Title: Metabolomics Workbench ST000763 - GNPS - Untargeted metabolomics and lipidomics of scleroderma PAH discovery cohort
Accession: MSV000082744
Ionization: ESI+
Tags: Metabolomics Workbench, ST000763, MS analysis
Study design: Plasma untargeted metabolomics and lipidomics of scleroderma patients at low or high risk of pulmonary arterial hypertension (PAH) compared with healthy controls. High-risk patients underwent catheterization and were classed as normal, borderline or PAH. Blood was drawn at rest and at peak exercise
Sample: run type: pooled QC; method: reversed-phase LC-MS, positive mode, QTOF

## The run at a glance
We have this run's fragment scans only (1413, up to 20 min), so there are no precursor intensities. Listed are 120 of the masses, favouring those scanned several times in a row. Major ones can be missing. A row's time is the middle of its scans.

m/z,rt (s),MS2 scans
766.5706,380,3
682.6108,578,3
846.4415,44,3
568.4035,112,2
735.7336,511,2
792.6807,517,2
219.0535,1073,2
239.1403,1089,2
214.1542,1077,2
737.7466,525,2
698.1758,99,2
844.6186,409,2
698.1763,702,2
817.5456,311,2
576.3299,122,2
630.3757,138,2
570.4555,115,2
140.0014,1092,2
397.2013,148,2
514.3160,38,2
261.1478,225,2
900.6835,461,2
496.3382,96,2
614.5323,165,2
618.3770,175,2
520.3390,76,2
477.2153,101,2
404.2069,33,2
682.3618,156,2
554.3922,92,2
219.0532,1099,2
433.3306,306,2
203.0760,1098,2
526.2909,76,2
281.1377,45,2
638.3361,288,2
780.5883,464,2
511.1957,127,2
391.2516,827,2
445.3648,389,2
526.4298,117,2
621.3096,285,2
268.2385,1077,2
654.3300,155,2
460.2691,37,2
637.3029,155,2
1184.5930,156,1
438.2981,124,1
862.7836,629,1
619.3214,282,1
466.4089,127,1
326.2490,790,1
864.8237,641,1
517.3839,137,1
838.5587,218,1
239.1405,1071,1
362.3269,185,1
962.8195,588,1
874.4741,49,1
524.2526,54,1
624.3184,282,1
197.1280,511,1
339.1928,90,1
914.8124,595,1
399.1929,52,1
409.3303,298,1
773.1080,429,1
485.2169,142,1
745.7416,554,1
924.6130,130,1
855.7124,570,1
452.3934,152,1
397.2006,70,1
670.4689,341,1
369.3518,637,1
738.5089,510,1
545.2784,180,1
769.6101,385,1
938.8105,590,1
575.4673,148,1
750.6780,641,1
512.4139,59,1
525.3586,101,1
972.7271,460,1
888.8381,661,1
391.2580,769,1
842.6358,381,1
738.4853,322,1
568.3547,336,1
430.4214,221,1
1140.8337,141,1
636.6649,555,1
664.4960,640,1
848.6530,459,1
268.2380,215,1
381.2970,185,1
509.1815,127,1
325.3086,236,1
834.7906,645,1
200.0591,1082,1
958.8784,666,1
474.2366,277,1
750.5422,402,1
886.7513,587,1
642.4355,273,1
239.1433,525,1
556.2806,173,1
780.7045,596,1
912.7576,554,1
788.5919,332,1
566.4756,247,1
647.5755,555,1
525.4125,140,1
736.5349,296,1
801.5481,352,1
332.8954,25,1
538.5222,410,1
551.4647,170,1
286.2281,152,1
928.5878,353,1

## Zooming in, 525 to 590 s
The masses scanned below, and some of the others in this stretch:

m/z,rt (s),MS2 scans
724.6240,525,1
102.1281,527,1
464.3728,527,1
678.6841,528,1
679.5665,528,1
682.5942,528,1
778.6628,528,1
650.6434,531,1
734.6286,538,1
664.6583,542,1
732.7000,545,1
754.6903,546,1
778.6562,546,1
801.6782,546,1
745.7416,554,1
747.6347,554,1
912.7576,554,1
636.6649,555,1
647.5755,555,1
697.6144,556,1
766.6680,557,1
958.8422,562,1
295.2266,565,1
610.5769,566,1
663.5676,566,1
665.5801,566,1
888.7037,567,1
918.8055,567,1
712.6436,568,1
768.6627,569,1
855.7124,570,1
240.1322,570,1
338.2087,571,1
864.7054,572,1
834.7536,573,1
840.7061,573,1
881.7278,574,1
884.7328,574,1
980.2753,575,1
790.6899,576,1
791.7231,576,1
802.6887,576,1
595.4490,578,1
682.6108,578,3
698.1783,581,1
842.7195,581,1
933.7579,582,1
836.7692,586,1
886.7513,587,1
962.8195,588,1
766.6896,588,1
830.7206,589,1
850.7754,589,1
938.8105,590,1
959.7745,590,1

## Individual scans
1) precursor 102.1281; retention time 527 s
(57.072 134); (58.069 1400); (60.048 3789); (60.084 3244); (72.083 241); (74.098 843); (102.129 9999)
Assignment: Best ion formula, uncertain: C6H16N+.

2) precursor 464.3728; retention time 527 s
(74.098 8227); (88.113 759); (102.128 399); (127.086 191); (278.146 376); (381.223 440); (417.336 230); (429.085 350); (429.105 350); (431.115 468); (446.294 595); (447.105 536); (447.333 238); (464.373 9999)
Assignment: Best ion formula, uncertain: C28H50NO4+. This scan alone may not settle the call.

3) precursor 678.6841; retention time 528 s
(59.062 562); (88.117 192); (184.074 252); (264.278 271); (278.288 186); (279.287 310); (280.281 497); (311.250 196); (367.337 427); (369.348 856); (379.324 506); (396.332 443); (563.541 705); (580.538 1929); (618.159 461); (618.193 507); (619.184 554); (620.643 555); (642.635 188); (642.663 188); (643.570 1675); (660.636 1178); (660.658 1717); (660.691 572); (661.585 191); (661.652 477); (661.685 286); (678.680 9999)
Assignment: Likely inorganic or metal-containing ion. This scan alone may not settle the call.

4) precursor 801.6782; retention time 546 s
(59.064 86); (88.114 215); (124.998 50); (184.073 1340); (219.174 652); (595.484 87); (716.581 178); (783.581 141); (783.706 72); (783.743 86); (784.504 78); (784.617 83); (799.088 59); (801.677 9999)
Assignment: Level 3: SM 41:1;O2 | C46H93N2O6P | [M+H]+.
Annotated peaks: 184.073 C5H15NO4P+; 219.174 C15H23O+; 595.484 C31H68N2O6P+; 801.677 precursor

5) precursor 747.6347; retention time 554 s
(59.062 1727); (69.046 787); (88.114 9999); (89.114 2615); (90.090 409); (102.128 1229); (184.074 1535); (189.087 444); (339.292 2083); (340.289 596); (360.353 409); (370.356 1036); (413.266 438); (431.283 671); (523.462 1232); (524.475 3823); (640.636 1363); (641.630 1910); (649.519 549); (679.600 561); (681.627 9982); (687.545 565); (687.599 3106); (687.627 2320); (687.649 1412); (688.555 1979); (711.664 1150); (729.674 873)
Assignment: Best ion formula, uncertain: C42H88N2O6P+.

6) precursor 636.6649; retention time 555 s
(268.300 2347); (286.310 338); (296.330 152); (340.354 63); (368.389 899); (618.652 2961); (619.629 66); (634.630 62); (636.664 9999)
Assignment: [M+H]+ of C42H85NO2; a weak lead is N-[(2S,3R)-3-hydroxyoctadecan-2-yl]tetracosanamide, CCCCCCCCCCCCCCCCCCCCCCCC(=O)NC(C)C(O)CCCCCCCCCCCCCCC or something close to it.
Annotated peaks: 268.300 C18H38N+; 286.310 C18H40NO+; 296.330 C20H42N+; 368.389 C24H50NO+; 618.652 C42H84NO+ loss of H2O; 636.664 precursor

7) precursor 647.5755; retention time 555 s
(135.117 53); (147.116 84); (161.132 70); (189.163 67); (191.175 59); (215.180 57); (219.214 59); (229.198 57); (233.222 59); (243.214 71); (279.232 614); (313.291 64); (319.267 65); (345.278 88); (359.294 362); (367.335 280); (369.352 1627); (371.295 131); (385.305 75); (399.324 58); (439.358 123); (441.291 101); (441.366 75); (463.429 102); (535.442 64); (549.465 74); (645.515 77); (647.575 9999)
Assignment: A weak lead: CE 18:3, C45H74O2, [M+H]+.
Annotated peaks: 147.116 C11H15+; 161.132 C12H17+; 189.163 C14H21+; 279.232 C18H31O2+; 345.278 C23H37O2+; 359.294 C24H39O2+; 367.335 C27H43+; 369.352 C27H45+; 371.295 C25H39O2+; 439.358 C30H47O2+; 463.429 C34H55+; 549.465 C38H61O2+ loss of C7H14; 647.575 precursor

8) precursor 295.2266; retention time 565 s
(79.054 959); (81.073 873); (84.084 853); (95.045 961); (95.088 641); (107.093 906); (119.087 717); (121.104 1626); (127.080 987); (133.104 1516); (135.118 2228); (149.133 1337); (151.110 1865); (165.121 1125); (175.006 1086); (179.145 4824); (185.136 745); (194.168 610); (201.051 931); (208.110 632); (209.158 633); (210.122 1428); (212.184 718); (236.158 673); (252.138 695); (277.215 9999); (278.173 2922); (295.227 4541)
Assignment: C18H31O3+; most likely C18H30O3 as [M+H]+. No structure assigned.

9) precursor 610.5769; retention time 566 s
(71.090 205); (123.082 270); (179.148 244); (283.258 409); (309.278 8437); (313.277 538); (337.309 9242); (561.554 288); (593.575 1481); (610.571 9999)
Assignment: Tentative formulas, best first: C38H76NO4+, score 0.79. Under C38H76NO4+: assigned product ions: 337.309 C22H41O2+, 309.278 C20H37O2+.

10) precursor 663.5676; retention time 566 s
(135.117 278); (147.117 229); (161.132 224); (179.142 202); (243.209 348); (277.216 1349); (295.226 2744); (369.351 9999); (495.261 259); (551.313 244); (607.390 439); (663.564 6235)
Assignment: Tentative formulas, best first: C40H75N2O5+, score 0.20.

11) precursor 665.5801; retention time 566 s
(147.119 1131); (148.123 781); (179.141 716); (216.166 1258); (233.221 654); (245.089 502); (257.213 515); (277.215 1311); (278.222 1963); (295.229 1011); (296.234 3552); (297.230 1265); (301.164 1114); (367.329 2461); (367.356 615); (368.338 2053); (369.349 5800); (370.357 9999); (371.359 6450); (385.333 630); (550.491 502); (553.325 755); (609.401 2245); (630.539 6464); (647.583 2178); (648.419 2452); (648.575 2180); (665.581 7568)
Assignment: Best ion formula, uncertain: C40H77N2O5+. This spectrum alone may not be enough to confirm it.

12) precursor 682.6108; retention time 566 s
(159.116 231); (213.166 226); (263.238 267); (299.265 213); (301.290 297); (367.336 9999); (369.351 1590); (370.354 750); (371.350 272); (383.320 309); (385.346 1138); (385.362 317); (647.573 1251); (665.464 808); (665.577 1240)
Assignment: Likely the lipid CE 18:2;O (C45H76O3, [M+NH4]+).
Annotated peaks: 367.336 C27H43+; 369.351 C27H45+; 385.346 C27H45O+; 647.573 C45H75O2+ loss of H2O + NH3

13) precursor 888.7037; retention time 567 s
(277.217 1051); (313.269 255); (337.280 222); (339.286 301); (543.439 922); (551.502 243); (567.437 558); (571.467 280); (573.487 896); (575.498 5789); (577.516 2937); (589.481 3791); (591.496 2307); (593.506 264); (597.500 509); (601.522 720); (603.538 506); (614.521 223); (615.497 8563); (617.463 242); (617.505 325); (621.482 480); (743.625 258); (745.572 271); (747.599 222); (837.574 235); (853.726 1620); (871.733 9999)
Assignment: The ion is C57H94NO6+. Class: Glycerolipids.
Annotated peaks: 277.217 C18H29O2+; 543.439 C35H59O4+; 573.487 C37H65O4+; 577.516 C37H69O4+; 589.481 C37H65O5+; 591.496 C37H67O5+; 597.500 C43H65O+; 601.522 C39H69O4+; 615.497 C39H67O5+

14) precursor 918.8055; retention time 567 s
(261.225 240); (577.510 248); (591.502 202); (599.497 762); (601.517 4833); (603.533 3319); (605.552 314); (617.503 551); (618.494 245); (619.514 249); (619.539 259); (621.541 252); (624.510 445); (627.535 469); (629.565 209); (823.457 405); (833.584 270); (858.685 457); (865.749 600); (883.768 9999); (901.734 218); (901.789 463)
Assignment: The ion is C57H108NO7+.

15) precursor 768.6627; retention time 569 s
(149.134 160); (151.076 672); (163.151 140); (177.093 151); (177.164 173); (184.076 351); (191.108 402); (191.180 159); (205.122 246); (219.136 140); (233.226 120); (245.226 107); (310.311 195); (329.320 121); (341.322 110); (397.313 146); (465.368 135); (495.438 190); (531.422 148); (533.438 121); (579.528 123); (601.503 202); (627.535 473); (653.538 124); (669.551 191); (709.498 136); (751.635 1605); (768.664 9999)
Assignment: Best ion formula, uncertain: C53H86NO2+. Class: Prenol lipids.
Annotated peaks: 151.076 C9H11O2+; 177.164 C13H21+; 184.076 C12H10NO+; 191.180 C14H23+; 205.122 C13H17O2+; 233.226 C17H29+; 245.226 C18H29+; 310.311 C20H40NO+; 329.320 C24H41+; 341.322 C25H41+; 531.422 C37H55O2+; 533.438 C37H57O2+; 627.535 C44H69NO+•; 669.551 C46H71NO2+•; 751.635 C53H83O2+ loss of NH3; 768.664 precursor

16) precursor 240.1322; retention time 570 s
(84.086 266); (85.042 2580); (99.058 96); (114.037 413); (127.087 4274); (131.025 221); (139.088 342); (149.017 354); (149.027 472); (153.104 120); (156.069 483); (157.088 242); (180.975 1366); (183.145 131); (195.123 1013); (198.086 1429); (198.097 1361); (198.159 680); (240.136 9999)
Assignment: Neutral losses: C3H6 to 198.086. Low-mass fragments fit 127.087 C6H11N2O+.

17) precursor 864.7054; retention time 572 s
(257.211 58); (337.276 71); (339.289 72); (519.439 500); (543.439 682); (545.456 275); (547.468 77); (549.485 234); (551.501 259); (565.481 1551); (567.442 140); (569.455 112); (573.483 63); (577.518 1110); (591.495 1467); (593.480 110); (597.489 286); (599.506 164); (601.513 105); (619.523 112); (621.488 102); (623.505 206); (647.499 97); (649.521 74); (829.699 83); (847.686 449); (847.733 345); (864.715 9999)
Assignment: [M+NH4]+ of C55H90O6. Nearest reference: TG 52:8; the fit is partial. Sum composition; the individual chains are not resolved. Class: triacylglycerol.
Annotated peaks: 519.439 C33H59O4+; 543.439 C35H59O4+; 551.501 C35H67O4+; 565.481 C35H65O5+; 591.495 C37H67O5+; 599.506 C39H67O4+; 864.715 precursor

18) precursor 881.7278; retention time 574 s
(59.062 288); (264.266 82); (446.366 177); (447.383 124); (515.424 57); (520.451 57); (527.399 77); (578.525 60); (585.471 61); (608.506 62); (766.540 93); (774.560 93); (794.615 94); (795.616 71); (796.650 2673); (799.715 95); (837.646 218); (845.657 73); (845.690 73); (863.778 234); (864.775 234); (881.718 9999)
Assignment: Best ion formula, uncertain: C55H97N2O6+. This ion alone may not settle the call.
Annotated peaks: 447.383 C29H51O3+; 796.650 C50H86NO6+ loss of C5H11N

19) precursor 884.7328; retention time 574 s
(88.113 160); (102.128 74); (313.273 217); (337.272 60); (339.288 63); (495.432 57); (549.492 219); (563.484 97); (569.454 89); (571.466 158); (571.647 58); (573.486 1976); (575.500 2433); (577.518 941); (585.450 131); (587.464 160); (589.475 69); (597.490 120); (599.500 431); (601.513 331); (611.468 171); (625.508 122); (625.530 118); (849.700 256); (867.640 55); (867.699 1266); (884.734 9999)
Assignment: The ion is C55H98NO7+. Class: Glycerolipids.
Annotated peaks: 313.273 C19H37O3+; 563.484 C39H63O2+; 573.486 C37H65O4+; 575.500 C37H67O4+; 577.518 C37H69O4+; 585.450 C37H61O5+; 587.464 C37H63O5+; 597.490 C39H65O4+; 599.500 C39H67O4+; 611.468 C39H63O5+; 849.700 C55H93O6+ loss of H2O + NH3; 884.734 precursor

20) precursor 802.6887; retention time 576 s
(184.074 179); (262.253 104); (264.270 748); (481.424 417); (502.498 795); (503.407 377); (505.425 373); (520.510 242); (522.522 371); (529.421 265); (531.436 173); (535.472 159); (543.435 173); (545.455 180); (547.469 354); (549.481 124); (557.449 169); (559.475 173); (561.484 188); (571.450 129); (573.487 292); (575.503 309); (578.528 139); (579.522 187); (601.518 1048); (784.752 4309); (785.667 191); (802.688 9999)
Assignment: Lipid: TG 47:4 (C50H88O6, [M+NH4]+). Sum composition; the individual chains are not resolved.
Annotated peaks: 264.270 C18H34N+; 481.424 C30H57O4+; 502.498 C34H64NO+; 503.407 C32H55O4+; 505.425 C32H57O4+; 520.510 C34H66NO2+; 522.522 C34H68NO2+; 545.455 C35H61O4+; 559.475 C36H63O4+; 573.487 C37H65O4+; 575.503 C37H67O4+; 601.518 C39H69O4+; 785.667 C50H89O6+ loss of NH3; 802.688 precursor

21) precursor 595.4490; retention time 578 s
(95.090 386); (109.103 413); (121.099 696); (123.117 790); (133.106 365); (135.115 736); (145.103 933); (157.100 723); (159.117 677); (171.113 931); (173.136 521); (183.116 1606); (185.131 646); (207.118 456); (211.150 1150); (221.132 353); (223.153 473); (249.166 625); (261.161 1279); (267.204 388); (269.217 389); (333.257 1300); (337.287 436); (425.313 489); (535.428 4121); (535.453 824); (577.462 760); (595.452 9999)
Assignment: Neutral losses: C2H4O2 to 535.428. Low-mass fragments fit 159.117 C12H15+, 123.117 C9H15+.

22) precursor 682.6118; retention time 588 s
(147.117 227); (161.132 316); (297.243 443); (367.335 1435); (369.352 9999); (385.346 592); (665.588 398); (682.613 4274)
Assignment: The ion is C45H80NO3+. Class: Steroids and steroid derivatives.
Annotated peaks: 297.243 C18H33O3+; 367.335 C27H43+; 369.352 C27H45+; 385.346 C27H45O+; 682.613 precursor

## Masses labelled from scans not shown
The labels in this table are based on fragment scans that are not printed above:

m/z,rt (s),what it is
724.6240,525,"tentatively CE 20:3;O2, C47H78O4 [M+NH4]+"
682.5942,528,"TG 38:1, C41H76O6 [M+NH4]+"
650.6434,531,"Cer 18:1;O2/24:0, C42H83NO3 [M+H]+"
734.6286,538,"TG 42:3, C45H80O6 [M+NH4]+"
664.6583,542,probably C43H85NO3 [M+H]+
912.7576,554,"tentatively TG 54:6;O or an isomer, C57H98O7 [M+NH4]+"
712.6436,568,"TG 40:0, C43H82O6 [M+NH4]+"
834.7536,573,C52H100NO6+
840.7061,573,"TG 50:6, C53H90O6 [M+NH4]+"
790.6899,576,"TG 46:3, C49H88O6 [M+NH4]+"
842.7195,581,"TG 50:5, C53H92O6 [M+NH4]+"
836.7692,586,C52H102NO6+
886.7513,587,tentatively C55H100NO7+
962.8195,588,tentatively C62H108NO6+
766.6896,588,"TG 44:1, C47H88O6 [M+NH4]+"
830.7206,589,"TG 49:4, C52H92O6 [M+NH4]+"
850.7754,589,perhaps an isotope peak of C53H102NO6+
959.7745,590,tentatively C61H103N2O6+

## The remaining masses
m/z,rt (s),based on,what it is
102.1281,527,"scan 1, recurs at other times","tentatively C6H16N+ (perhaps background, or a peak's tail)"
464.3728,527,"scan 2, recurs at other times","tentatively C28H50NO4+ (perhaps background, or a peak's tail)"
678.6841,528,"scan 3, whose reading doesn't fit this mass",unlabelled
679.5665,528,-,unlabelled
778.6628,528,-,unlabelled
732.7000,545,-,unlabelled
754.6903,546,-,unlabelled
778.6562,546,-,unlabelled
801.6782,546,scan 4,"SM 41:1;O2, C46H93N2O6P [M+H]+"
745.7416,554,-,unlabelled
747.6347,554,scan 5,tentatively C42H88N2O6P+
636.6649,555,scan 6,"tentatively N-[(2S,3R)-3-hydroxyoctadecan-2-yl]tetracosanamide or an isomer, C42H85NO2 [M+H]+"
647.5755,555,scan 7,"tentatively CE 18:3, C45H74O2 [M+H]+"
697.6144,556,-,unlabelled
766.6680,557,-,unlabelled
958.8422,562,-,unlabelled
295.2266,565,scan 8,probably C18H30O3 [M+H]+
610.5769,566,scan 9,unlabelled
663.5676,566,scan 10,unlabelled
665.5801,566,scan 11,tentatively C40H77N2O5+
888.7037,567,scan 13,C57H94NO6+
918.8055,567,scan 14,probably C57H108NO7+
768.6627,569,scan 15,tentatively C53H86NO2+
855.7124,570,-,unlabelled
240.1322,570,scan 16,unlabelled
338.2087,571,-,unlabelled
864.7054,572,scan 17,"tentatively TG 52:8 or an isomer, C55H90O6 [M+NH4]+"
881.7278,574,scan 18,tentatively C55H97N2O6+
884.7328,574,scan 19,C55H98NO7+
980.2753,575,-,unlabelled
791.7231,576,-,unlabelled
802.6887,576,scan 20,"TG 47:4, C50H88O6 [M+NH4]+"
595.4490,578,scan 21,unlabelled
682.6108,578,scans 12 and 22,"likely CE 18:2;O, C45H76O3 [M+NH4]+"
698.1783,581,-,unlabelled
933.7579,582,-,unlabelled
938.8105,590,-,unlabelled